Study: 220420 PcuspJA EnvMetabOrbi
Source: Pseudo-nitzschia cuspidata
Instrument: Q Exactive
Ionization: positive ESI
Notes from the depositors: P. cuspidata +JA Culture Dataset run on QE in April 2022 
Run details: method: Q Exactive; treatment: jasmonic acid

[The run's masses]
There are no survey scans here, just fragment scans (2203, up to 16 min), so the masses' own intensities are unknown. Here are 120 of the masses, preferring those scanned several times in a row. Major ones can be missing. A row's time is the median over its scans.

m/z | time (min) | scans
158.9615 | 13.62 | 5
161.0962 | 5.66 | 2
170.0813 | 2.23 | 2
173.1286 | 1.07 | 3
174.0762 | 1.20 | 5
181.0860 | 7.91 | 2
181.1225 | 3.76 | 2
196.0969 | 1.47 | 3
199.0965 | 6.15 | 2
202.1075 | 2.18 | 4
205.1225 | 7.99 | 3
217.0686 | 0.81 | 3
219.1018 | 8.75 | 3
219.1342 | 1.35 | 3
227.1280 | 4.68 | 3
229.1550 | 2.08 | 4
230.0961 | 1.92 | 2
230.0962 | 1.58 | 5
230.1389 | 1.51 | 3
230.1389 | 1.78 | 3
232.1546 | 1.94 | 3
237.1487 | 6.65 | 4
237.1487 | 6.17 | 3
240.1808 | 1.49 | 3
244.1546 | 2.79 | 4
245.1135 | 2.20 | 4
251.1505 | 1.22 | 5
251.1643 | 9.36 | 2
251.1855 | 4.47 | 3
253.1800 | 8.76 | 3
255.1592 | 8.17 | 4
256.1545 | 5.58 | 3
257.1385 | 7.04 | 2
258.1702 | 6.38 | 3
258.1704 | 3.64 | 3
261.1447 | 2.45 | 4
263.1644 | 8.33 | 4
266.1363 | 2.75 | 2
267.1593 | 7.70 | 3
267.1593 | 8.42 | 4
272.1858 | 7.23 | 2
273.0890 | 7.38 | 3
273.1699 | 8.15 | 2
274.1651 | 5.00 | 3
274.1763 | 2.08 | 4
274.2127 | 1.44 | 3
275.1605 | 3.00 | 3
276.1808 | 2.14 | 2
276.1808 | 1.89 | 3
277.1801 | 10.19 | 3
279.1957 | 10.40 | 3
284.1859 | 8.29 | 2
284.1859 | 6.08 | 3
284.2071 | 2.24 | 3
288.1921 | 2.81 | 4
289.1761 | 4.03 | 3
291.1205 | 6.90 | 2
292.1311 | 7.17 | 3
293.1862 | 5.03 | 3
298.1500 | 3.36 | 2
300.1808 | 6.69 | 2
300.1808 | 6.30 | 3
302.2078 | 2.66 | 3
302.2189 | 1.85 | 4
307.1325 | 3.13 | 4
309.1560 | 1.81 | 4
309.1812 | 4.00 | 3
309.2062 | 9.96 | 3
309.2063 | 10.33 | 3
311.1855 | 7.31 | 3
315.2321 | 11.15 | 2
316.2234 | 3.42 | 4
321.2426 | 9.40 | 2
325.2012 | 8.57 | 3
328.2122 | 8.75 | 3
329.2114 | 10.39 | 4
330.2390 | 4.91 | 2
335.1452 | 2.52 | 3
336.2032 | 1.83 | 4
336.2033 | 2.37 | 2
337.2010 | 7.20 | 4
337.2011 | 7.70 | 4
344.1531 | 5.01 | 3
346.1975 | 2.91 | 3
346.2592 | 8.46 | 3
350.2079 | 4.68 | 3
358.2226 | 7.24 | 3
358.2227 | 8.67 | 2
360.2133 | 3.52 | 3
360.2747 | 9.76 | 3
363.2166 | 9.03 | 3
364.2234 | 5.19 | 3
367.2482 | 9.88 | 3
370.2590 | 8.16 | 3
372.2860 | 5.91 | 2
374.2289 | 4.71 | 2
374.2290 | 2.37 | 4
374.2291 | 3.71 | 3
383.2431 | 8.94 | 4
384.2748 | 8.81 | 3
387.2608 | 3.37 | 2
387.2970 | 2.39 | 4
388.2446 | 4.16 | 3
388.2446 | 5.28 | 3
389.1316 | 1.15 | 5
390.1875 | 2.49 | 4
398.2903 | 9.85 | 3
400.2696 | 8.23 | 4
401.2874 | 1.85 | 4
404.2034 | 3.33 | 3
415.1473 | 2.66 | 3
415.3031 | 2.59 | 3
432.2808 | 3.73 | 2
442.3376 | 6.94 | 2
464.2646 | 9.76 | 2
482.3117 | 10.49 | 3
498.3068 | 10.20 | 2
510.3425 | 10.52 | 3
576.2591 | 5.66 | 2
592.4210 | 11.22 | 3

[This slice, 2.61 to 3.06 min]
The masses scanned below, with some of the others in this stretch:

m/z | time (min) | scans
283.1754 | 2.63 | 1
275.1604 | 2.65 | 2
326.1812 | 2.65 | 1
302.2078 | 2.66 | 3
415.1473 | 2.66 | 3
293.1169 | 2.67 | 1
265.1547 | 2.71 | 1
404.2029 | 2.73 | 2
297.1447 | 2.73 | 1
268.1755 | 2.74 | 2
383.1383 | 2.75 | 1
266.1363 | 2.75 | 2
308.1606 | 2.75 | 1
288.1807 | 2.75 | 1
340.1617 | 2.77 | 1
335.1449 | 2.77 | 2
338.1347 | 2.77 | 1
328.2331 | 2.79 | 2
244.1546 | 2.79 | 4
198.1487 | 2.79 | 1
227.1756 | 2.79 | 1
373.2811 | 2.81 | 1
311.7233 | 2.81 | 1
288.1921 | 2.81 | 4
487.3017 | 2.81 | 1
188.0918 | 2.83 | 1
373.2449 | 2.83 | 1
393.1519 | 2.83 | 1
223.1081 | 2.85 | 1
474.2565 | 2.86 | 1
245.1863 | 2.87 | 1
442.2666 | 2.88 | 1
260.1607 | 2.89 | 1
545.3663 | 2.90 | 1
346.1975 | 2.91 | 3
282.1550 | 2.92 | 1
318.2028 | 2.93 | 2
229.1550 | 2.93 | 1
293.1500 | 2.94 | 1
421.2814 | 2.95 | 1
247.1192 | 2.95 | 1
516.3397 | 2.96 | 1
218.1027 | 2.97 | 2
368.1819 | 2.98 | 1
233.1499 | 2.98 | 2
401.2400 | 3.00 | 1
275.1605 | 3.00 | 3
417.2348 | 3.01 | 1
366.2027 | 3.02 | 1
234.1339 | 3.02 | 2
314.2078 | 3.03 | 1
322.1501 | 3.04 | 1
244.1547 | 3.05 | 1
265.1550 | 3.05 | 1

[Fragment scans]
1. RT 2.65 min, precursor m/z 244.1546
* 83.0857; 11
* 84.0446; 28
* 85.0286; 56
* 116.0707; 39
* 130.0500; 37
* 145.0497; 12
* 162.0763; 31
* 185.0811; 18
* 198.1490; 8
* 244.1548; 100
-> Lipid: CAR 5:1 (C12H21NO4, [M+H]+).
Annotated peaks:
  83.0857 = C6H11+
  84.0446 = C4H6NO+
  85.0286 = C4H5O2+
  116.0707 = C5H10NO2+
  130.0500 = C5H8NO3+
  145.0497 = C6H9O4+ loss of C6H13N
  162.0763 = C6H12NO4+ loss of C6H10
  185.0811 = C9H13O4+ loss of C3H9N
  198.1490 = C11H20NO2+ loss of CH2O2
  244.1548 = C12H22NO4+ (precursor)

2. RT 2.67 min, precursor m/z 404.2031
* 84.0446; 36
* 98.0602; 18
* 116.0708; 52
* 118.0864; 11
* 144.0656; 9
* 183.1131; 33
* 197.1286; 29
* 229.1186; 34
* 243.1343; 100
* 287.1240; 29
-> Likely formula C17H29N3O8 ([M+H]+, ion C17H30N3O8+). (p = 0.99).
Annotated peaks:
  84.0446 = C4H6NO+
  98.0602 = C5H8NO+
  116.0708 = C5H10NO2+
  118.0864 = C5H12NO2+
  144.0656 = C6H10NO3+
  183.1131 = C9H15N2O2+
  197.1286 = C10H17N2O2+
  229.1186 = C10H17N2O4+
  243.1343 = C11H19N2O4+
  287.1240 = C12H19N2O6+

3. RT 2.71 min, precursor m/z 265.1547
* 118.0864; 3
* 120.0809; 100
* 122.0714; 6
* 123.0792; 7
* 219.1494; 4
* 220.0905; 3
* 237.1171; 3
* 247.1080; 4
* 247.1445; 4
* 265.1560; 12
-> Likely Phenylalanylvaline, CC(C)C(NC(=O)C(N)Cc1ccccc1)C(=O)O or a close isomer (C14H20N2O3, [M+H]+). (p = 0.85). Class: Carboxylic acids and derivatives.
Annotated peaks:
  120.0809 = C8H10N+
  247.1445 = C14H19N2O2+ loss of H2O
  265.1560 = C14H21N2O3+ (precursor)

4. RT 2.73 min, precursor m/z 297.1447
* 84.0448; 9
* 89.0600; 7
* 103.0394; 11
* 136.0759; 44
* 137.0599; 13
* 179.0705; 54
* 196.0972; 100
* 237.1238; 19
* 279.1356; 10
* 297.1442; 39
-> Likely formula C14H20N2O5 ([M+H]+, ion C14H21N2O5+). (p = 0.97). Class: Carboxylic acids and derivatives.
Annotated peaks:
  84.0448 = C4H6NO+
  89.0600 = C4H9O2+
  103.0394 = C4H7O3+
  136.0759 = C8H10NO+
  137.0599 = C8H9O2+
  179.0705 = C10H11O3+
  196.0972 = C10H14NO3+
  237.1238 = C12H17N2O3+ loss of C2H4O2
  297.1442 = C14H21N2O5+ (precursor)
Chance of each structure for C14H20N2O5 [M+H]+:
  COC(=O)C(Cc1ccc(O)cc1)NC(=O)C(N)C(C)O (in silico): 14%
  not listed: 86%

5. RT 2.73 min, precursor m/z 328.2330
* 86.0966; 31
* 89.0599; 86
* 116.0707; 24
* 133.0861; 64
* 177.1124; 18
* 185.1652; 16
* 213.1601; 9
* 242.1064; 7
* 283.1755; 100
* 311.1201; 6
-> Ion formula probably C14H34NO7+. (p = 0.70).
Annotated peaks:
  89.0599 = C4H9O2+
  177.1124 = C8H17O4+
  283.1755 = C12H27O7+ loss of C2H7N

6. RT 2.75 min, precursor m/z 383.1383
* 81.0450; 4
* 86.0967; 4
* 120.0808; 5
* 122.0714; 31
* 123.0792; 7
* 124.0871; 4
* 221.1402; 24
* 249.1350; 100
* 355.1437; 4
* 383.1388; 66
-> Candidate ion formulas, none certain: C16H23N4O5S+ 0.74. The first would be C16H22N4O5S as [M+H]+. Assuming C16H23N4O5S+: assigned ions: 355.1437 C15H23N4O4S+, 249.1350 C12H17N4O2+, 221.1402 C11H17N4O+, 122.0714 C6H8N3+, 120.0808 C8H10N+, 86.0967 C5H12N+, 81.0450 C4H5N2+. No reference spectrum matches.

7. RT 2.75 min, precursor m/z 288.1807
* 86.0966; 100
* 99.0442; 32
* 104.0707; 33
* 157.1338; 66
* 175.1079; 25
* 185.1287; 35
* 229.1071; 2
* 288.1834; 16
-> Low-mass fragments fit 157.1338 C8H17N2O+, 104.0707 C4H10NO2+, 99.0442 C5H7O2+, 86.0966 C5H12N+. Often a marker: 86.0966 (leucine or isoleucine immonium); isomers are possible. Formula: undetermined. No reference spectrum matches.

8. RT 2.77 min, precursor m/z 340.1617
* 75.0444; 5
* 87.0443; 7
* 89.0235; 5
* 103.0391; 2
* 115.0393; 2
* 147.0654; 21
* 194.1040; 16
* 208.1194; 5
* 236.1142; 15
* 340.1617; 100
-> Losses from the precursor: C5H8O4 to 208.1194, C6H10O4 to 194.1040. Low-mass fragments fit 147.0654 C6H11O4+, 115.0393 C5H7O3+, 103.0391 C4H7O3+, 89.0235 C3H5O3+, 87.0443 C4H7O2+, 75.0444 C3H7O2+. Formula: undetermined. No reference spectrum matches.

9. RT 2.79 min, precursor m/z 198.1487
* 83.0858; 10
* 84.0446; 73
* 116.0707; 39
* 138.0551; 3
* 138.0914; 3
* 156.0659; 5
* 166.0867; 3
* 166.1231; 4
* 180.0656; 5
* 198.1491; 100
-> Likely formula C11H19NO2 ([M+H]+, ion C11H20NO2+). (p = 0.86).
Annotated peaks:
  83.0858 = C6H11+
  84.0446 = C4H6NO+
  116.0707 = C5H10NO2+ loss of C6H10
  138.0914 = C8H12NO+ loss of C3H8O
  166.1231 = C10H16NO+ loss of CH4O
  198.1491 = C11H20NO2+ (precursor)

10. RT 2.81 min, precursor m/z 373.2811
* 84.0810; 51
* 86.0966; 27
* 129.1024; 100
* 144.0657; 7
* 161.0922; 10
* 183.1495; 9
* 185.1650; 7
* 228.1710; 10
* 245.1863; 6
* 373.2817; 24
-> [M+H]+ of C18H36N4O4; a weak lead is Lys-Ile-Leu, CCC(C)C(NC(=O)C(N)CCCCN)C(=O)NC(CC(C)C)C(=O)O or something close to it. (p = 0.52).
Annotated peaks:
  84.0810 = C5H10N+
  86.0966 = C5H12N+
  129.1024 = C6H13N2O+
  144.0657 = C6H10NO3+
  161.0922 = C6H13N2O3+
  183.1495 = C10H19N2O+
  185.1650 = C10H21N2O+
  228.1710 = C11H22N3O2+
  245.1863 = C12H25N2O3+
  373.2817 = C18H37N4O4+ (precursor)

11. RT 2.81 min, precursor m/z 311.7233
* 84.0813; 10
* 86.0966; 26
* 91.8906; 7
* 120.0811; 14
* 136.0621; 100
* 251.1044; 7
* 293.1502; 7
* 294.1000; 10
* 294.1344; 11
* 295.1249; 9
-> Low-mass fragments fit 86.0966 C5H12N+, 84.0813 C5H10N+. Often a marker: 86.0966 (leucine or isoleucine immonium); isomers are possible. Formula: undetermined. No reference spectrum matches.

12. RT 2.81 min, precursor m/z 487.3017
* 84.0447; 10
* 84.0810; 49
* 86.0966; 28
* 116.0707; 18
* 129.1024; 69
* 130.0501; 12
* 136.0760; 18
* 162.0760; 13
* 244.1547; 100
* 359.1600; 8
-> Appears at about the same time as scan 1, and the two masses fit one molecule, C12H21NO4, as [M+H]+ there and [2M+H]+ here. The ion is then C24H43N2O8+.
Annotated peaks:
  84.0447 = C4H6NO+
  84.0810 = C5H10N+
  86.0966 = C5H12N+
  116.0707 = C5H10NO2+
  129.1024 = C6H13N2O+
  130.0501 = C5H8NO3+
  136.0760 = C8H10NO+
  162.0760 = C6H12NO4+
  244.1547 = C12H22NO4+

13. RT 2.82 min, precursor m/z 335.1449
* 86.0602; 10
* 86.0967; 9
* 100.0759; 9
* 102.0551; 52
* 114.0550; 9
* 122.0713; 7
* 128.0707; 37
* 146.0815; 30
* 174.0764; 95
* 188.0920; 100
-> Likely formula C13H22N2O8 ([M+H]+, ion C13H23N2O8+). (p = 0.97).
Annotated peaks:
  86.0602 = C4H8NO+
  86.0967 = C5H12N+
  100.0759 = C5H10NO+
  102.0551 = C4H8NO2+
  114.0550 = C5H8NO2+
  128.0707 = C6H10NO2+
  146.0815 = C6H12NO3+
  174.0764 = C7H12NO4+
  188.0920 = C8H14NO4+
Chance of each structure for C13H22N2O8 [M+H]+:
  COC(=O)CN(CCN(CC(=O)OC)CC(=O)OC)CC(=O)O: 31%
  not listed: 69%

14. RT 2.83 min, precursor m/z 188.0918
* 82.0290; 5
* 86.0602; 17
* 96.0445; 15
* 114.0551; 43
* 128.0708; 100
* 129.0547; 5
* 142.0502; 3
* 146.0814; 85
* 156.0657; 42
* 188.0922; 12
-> Ion formula C8H14NO4+; adduct and structure open. (p = 1.00).
Annotated peaks:
  82.0290 = C4H4NO+
  86.0602 = C4H8NO+
  96.0445 = C5H6NO+ loss of C3H8O3
  114.0551 = C5H8NO2+ loss of C3H6O2
  128.0708 = C6H10NO2+ loss of C2H4O2
  129.0547 = C6H9O3+ loss of C2H5NO
  146.0814 = C6H12NO3+ loss of C2H2O
  156.0657 = C7H10NO3+ loss of CH4O
  188.0922 = C8H14NO4+ (precursor)

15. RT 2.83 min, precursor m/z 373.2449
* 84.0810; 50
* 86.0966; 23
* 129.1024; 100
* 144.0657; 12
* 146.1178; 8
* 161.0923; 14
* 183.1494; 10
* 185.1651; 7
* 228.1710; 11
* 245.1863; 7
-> Likely formula C17H32N4O5 ([M+H]+, ion C17H33N4O5+). (p = 0.84).
Annotated peaks:
  84.0810 = C5H10N+
  86.0966 = C5H12N+
  129.1024 = C6H13N2O+
  144.0657 = C6H10NO3+
  146.1178 = C7H16NO2+
  161.0923 = C6H13N2O3+
  183.1494 = C10H19N2O+
  185.1651 = C10H21N2O+
  228.1710 = C11H22N3O2+
  245.1863 = C12H25N2O3+

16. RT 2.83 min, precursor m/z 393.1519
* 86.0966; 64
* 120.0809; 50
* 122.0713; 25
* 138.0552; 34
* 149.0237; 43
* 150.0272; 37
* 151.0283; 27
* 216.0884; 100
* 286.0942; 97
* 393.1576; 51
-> Low-mass fragments fit 138.0552 C7H8NO2+, 122.0713 C6H8N3+, 120.0809 C8H10N+, 86.0966 C5H12N+. Often a marker: 120.0809 (phenylalanine immonium), 86.0966 (leucine or isoleucine immonium); isomers are possible. Candidate ion formulas, none certain: C16H21N6O6+ 0.49. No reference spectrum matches.

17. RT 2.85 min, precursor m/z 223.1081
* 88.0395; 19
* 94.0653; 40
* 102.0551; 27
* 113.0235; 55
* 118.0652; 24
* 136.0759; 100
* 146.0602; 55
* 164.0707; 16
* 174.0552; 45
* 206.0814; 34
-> Likely formula C11H14N2O3 ([M+H]+, ion C11H15N2O3+). (p = 0.97).
Annotated peaks:
  88.0395 = C3H6NO2+
  94.0653 = C6H8N+
  102.0551 = C4H8NO2+
  113.0235 = C5H5O3+
  118.0652 = C8H8N+
  136.0759 = C8H10NO+ loss of C3H5NO2
  146.0602 = C9H8NO+ loss of C2H7NO2
  164.0707 = C9H10NO2+ loss of C2H5NO
  174.0552 = C10H8NO2+
  206.0814 = C11H12NO3+ loss of NH3
Chance of each structure for C11H14N2O3 [M+H]+:
  methyl 2-amino-4-(2-aminophenyl)-4-oxobutanoate, COC(=O)C(N)CC(=O)c1ccccc1N (in silico): 22%
  not listed: 78%

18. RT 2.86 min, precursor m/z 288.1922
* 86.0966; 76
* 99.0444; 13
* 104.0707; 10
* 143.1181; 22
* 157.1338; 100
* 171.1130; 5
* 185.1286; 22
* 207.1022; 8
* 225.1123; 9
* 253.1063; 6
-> Likely formula C13H25N3O4 ([M+H]+, ion C13H26N3O4+). (p = 0.94). Class: Polypeptides.
Annotated peaks:
  86.0966 = C5H12N+
  99.0444 = C5H7O2+
  104.0707 = C4H10NO2+
  143.1181 = C7H15N2O+
  157.1338 = C8H17N2O+
  171.1130 = C8H15N2O2+
  185.1286 = C9H17N2O2+

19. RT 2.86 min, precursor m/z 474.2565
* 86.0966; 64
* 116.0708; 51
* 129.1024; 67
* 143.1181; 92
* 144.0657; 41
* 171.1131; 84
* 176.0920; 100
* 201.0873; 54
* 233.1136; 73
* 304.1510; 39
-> Low-mass fragments fit 171.1131 C8H15N2O2+, 144.0657 C6H10NO3+, 143.1181 C7H15N2O+, 129.1024 C6H13N2O+, 116.0708 C5H10NO2+, 86.0966 C5H12N+. Often a marker: 86.0966 (leucine or isoleucine immonium); isomers are possible. Candidate ion formulas, none certain: C20H36N5O8+ 0.16. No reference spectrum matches.

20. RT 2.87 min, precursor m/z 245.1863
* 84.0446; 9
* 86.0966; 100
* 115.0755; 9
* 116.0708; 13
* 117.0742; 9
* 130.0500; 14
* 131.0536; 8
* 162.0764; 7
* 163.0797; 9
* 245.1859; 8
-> Likely formula C12H24N2O3 ([M+H]+, ion C12H25N2O3+). (p = 0.89). Class: Carboxylic acids and derivatives.
Annotated peaks:
  84.0446 = C4H6NO+
  86.0966 = C5H12N+
  115.0755 = C6H11O2+
  116.0708 = C5H10NO2+
  130.0500 = C5H8NO3+
  245.1859 = C12H25N2O3+ (precursor)
Chance of each structure for C12H24N2O3 [M+H]+:
  Leucylleucine, CC(C)CC(N)C(=O)NC(CC(C)C)C(=O)O: 17%
  H-Leu-Ile-OH, CCC(C)C(NC(=O)C(N)CC(C)C)C(=O)O: 5%
  not listed: 78%

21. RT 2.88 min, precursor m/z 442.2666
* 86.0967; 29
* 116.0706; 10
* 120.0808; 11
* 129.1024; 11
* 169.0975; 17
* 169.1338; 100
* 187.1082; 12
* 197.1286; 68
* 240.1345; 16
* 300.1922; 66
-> Low-mass fragments fit 169.1338 C9H17N2O+, 169.0975 C8H13N2O2+, 129.1024 C6H13N2O+, 120.0808 C8H10N+, 116.0706 C5H10NO2+, 86.0967 C5H12N+. Often a marker: 86.0967 (leucine or isoleucine immonium); isomers are possible. Candidate ion formulas, none certain: C20H36N5O6+ 0.48. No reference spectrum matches.

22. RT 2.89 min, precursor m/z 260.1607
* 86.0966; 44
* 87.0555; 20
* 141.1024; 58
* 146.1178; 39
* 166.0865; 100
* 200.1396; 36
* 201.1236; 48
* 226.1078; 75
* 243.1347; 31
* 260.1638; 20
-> Likely formula C11H21N3O4 ([M+H]+, ion C11H22N3O4+). (p = 0.98).
Annotated peaks:
  86.0966 = C5H12N+
  87.0555 = C3H7N2O+
  141.1024 = C7H13N2O+
  146.1178 = C7H16NO2+
  166.0865 = C9H12NO2+
  200.1396 = C9H18N3O2+ loss of C2H4O2
  201.1236 = C9H17N2O3+ loss of C2H5NO
  243.1347 = C11H19N2O4+ loss of NH3
  260.1638 = C11H22N3O4+ (precursor)
Chance of each structure for C11H21N3O4 [M+H]+:
  CCC(C)C(NC(=O)C(N)CC(N)=O)C(=O)OC (in silico): 10%
  not listed: 90%

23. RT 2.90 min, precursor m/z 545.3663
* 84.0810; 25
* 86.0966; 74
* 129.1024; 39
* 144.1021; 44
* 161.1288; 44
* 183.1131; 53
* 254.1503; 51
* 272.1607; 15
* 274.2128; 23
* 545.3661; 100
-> Ion formula probably C25H49N6O7+. (p = 0.54).
Annotated peaks:
  84.0810 = C5H10N+
  86.0966 = C5H12N+
  129.1024 = C6H13N2O+
  144.1021 = C7H14NO2+
  161.1288 = C7H17N2O2+
  183.1131 = C9H15N2O2+
  254.1503 = C12H20N3O3+
  272.1607 = C12H22N3O4+
  274.2128 = C13H28N3O3+
  545.3661 = C25H49N6O7+ (precursor)
Chance of each structure for C25H48N6O7 [M+H]+:
  CC(=O)N(O)CCCCCNC(=O)CCC(=O)N(O)CCCCCNC(=O)CCC(=O)NCCCCCN: 13%
  not listed: 87%

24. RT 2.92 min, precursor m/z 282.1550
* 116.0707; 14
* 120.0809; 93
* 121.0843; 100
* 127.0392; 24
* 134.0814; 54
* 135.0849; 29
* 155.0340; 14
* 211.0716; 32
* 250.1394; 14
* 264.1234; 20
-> Ion formula probably C11H24NO7+. This spectrum alone may not be enough to confirm it. (p = 0.59).
Annotated peaks:
  127.0392 = C6H7O3+
  155.0340 = C7H7O4+

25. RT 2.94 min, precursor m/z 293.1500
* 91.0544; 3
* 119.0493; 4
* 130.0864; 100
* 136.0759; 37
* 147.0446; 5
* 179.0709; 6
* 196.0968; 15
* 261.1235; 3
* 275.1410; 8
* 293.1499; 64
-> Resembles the [M+H]+ spectrum of tyrosyl-proline (NC(Cc1ccc(O)cc1)C(=O)N1CCCC1C(=O)O, m/z 279.1339); the precursor differs by +CH2. Formula C15H20N2O4, [M+H]+. The scaffold is a hypothesis.
Annotated peaks:
  91.0544 = C7H7+
  119.0493 = C8H7O+
  130.0864 = C6H12NO2+
  136.0759 = C8H10NO+
  147.0446 = C9H7O2+
  293.1499 = C15H21N2O4+ (precursor)

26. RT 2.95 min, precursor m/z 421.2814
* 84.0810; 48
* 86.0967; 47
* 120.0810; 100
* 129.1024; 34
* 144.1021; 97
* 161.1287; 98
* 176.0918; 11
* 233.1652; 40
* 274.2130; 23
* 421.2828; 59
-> Likely formula C22H36N4O4 ([M+H]+, ion C22H37N4O4+). (p = 0.99). Class: Polypeptides.
Annotated peaks:
  84.0810 = C5H10N+
  86.0967 = C5H12N+
  120.0810 = C8H10N+
  129.1024 = C6H13N2O+
  144.1021 = C7H14NO2+
  161.1287 = C7H17N2O2+
  176.0918 = C7H14NO4+
  233.1652 = C14H21N2O+
  274.2130 = C13H28N3O3+
  421.2828 = C22H37N4O4+ (precursor)

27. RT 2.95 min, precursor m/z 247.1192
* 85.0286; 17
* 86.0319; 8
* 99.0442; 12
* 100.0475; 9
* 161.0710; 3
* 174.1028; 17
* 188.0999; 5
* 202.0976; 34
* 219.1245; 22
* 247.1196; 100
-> Level 4: C12H15N4O2+.
Annotated peaks:
  85.0286 = C4H5O2+
  99.0442 = C5H7O2+
  161.0710 = C9H9N2O+ loss of C3H6N2O
  174.1028 = C10H12N3+ loss of C2H3NO2
  202.0976 = C11H12N3O+ loss of CH3NO
  219.1245 = C11H15N4O+ loss of CO
  247.1196 = C12H15N4O2+ (precursor)

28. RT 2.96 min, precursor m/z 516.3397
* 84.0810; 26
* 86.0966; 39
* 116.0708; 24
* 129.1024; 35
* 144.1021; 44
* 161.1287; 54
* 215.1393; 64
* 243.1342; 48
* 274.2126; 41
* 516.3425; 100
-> Likely formula C24H45N5O7 ([M+H]+, ion C24H46N5O7+). (p = 0.97).
Annotated peaks:
  84.0810 = C5H10N+
  86.0966 = C5H12N+
  116.0708 = C5H10NO2+
  129.1024 = C6H13N2O+
  144.1021 = C7H14NO2+
  161.1287 = C7H17N2O2+
  215.1393 = C10H19N2O3+
  243.1342 = C11H19N2O4+
  274.2126 = C13H28N3O3+
  516.3425 = C24H46N5O7+ (precursor)

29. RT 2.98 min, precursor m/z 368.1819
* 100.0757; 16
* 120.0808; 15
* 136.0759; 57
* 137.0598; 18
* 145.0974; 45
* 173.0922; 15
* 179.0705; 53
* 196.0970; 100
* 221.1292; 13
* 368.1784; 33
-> Likely formula C17H25N3O6 ([M+H]+, ion C17H26N3O6+). (p = 1.00).
Annotated peaks:
  100.0757 = C5H10NO+
  120.0808 = C8H10N+
  136.0759 = C8H10NO+
  137.0598 = C8H9O2+
  145.0974 = C6H13N2O2+
  173.0922 = C7H13N2O3+
  179.0705 = C10H11O3+
  196.0970 = C10H14NO3+
  221.1292 = C12H17N2O2+
  368.1784 = C17H26N3O6+ (precursor)

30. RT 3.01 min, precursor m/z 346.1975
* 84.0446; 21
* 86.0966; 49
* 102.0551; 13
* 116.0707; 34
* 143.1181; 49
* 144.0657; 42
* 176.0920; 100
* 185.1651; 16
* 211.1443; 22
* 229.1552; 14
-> Likely formula C15H27N3O6 ([M+H]+, ion C15H28N3O6+). (p = 0.95).
Annotated peaks:
  84.0446 = C4H6NO+
  86.0966 = C5H12N+
  102.0551 = C4H8NO2+
  116.0707 = C5H10NO2+
  143.1181 = C7H15N2O+
  144.0657 = C6H10NO3+
  176.0920 = C7H14NO4+
  185.1651 = C10H21N2O+
  211.1443 = C11H19N2O2+
  229.1552 = C11H21N2O3+

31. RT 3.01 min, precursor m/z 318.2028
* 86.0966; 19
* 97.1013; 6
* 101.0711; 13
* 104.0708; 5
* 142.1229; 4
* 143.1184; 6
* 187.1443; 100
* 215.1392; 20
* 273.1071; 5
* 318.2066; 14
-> Low-mass fragments fit 143.1184 C7H15N2O+, 101.0711 C4H9N2O+, 97.1013 C7H13+, 86.0966 C5H12N+. Often a marker: 86.0966 (leucine or isoleucine immonium); isomers are possible. Candidate ion formulas, none certain: C14H28N3O5+ 0.44. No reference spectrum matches.

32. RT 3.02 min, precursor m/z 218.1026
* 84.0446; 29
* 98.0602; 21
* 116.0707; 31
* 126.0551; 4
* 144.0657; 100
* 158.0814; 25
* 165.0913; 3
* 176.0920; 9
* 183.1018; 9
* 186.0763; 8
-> Likely formula C9H15NO5 ([M+H]+, ion C9H16NO5+). (p = 0.97). Class: Carboxylic acids and derivatives.
Annotated peaks:
  84.0446 = C4H6NO+
  98.0602 = C5H8NO+
  116.0707 = C5H10NO2+
  144.0657 = C6H10NO3+ loss of C3H6O2
  158.0814 = C7H12NO3+ loss of C2H4O2
  176.0920 = C7H14NO4+ loss of C2H2O
  186.0763 = C8H12NO4+ loss of CH4O
Chance of each structure for C9H15NO5 [M+H]+:
  dimethyl (2S)-2-acetamidopentanedioate, COC(=O)CCC(NC(C)=O)C(=O)OC: 45%
  2-(butanoylamino)pentanedioic acid, CCCC(=O)NC(CCC(=O)O)C(=O)O: 16%
  not listed: 39%

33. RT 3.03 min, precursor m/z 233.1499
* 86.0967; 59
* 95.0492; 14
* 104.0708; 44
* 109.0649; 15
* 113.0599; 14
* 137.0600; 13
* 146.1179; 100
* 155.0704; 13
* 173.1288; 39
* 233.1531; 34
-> Likely formula C10H20N2O4 ([M+H]+, ion C10H21N2O4+). (p = 0.83).
Annotated peaks:
  86.0967 = C5H12N+
  95.0492 = C6H7O+
  104.0708 = C4H10NO2+
  109.0649 = C7H9O+
  113.0599 = C6H9O2+
  137.0600 = C8H9O2+
  146.1179 = C7H16NO2+ loss of C3H5NO2
  155.0704 = C8H11O3+
  173.1288 = C8H17N2O2+ loss of C2H4O2

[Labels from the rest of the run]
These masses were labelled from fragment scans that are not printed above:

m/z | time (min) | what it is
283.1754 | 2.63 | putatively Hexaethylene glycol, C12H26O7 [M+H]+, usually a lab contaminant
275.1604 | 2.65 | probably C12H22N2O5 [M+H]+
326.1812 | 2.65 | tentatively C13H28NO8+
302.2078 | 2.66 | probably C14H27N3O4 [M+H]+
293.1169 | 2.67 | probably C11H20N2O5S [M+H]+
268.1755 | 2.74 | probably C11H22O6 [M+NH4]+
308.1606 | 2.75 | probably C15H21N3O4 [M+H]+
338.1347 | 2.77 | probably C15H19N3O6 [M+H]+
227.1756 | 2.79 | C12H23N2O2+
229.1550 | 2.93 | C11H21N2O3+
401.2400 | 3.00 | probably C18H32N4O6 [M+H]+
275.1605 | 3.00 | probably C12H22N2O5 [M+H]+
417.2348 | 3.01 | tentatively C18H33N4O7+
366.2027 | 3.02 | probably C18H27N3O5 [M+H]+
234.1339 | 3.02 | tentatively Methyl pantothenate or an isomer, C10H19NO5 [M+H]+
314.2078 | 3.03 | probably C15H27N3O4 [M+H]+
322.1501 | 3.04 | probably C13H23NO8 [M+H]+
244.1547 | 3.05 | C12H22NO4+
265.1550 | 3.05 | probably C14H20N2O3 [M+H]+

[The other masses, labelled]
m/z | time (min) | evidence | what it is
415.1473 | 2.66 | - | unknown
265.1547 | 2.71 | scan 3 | likely Phenylalanylvaline or an isomer, C14H20N2O3 [M+H]+
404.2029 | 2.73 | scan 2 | probably C17H29N3O8 [M+H]+
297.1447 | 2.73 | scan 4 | probably C14H20N2O5 [M+H]+
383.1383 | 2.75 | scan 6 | unknown
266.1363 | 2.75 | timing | probably [M+Na]+ of the molecule that gives 244.1546 (CAR 5:1)
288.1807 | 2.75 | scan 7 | unknown
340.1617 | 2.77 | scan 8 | unknown
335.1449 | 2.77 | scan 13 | probably C13H22N2O8 [M+H]+
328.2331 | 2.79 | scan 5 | tentatively C14H34NO7+
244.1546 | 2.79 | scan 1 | CAR 5:1, C12H21NO4 [M+H]+
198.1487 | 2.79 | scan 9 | probably C11H19NO2 [M+H]+
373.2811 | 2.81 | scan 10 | tentatively Lys-Ile-Leu or an isomer, C18H36N4O4 [M+H]+
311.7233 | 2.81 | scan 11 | unknown
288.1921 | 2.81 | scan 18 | probably C13H25N3O4 [M+H]+
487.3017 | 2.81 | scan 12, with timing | probably [2M+H]+ of the molecule that gives 244.1546 (CAR 5:1)
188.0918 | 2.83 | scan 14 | C8H14NO4+
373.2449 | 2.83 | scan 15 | probably C17H32N4O5 [M+H]+
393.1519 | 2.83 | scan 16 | unknown
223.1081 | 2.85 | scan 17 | probably C11H14N2O3 [M+H]+
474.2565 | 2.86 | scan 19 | unknown
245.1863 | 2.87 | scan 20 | probably C12H24N2O3 [M+H]+
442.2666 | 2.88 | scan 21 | unknown
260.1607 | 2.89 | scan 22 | probably C11H21N3O4 [M+H]+
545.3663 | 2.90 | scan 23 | tentatively C25H49N6O7+
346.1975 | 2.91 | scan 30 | probably C15H27N3O6 [M+H]+
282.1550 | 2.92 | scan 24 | tentatively C11H24NO7+
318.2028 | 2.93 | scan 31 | unknown
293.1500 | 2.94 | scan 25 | probably C15H20N2O4 [M+H]+
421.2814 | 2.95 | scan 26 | probably C22H36N4O4 [M+H]+
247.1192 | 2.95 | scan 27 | C12H15N4O2+
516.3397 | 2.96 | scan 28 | probably C24H45N5O7 [M+H]+
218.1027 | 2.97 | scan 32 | probably C9H15NO5 [M+H]+
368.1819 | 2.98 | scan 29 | probably C17H25N3O6 [M+H]+
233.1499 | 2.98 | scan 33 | probably C10H20N2O4 [M+H]+

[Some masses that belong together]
- At 2.79 min, 3 masses probably come from one molecule, CAR 5:1 (C12H21NO4): 244.1546 [M+H]+, 266.1363 [M+Na]+ and 487.3017 [2M+H]+.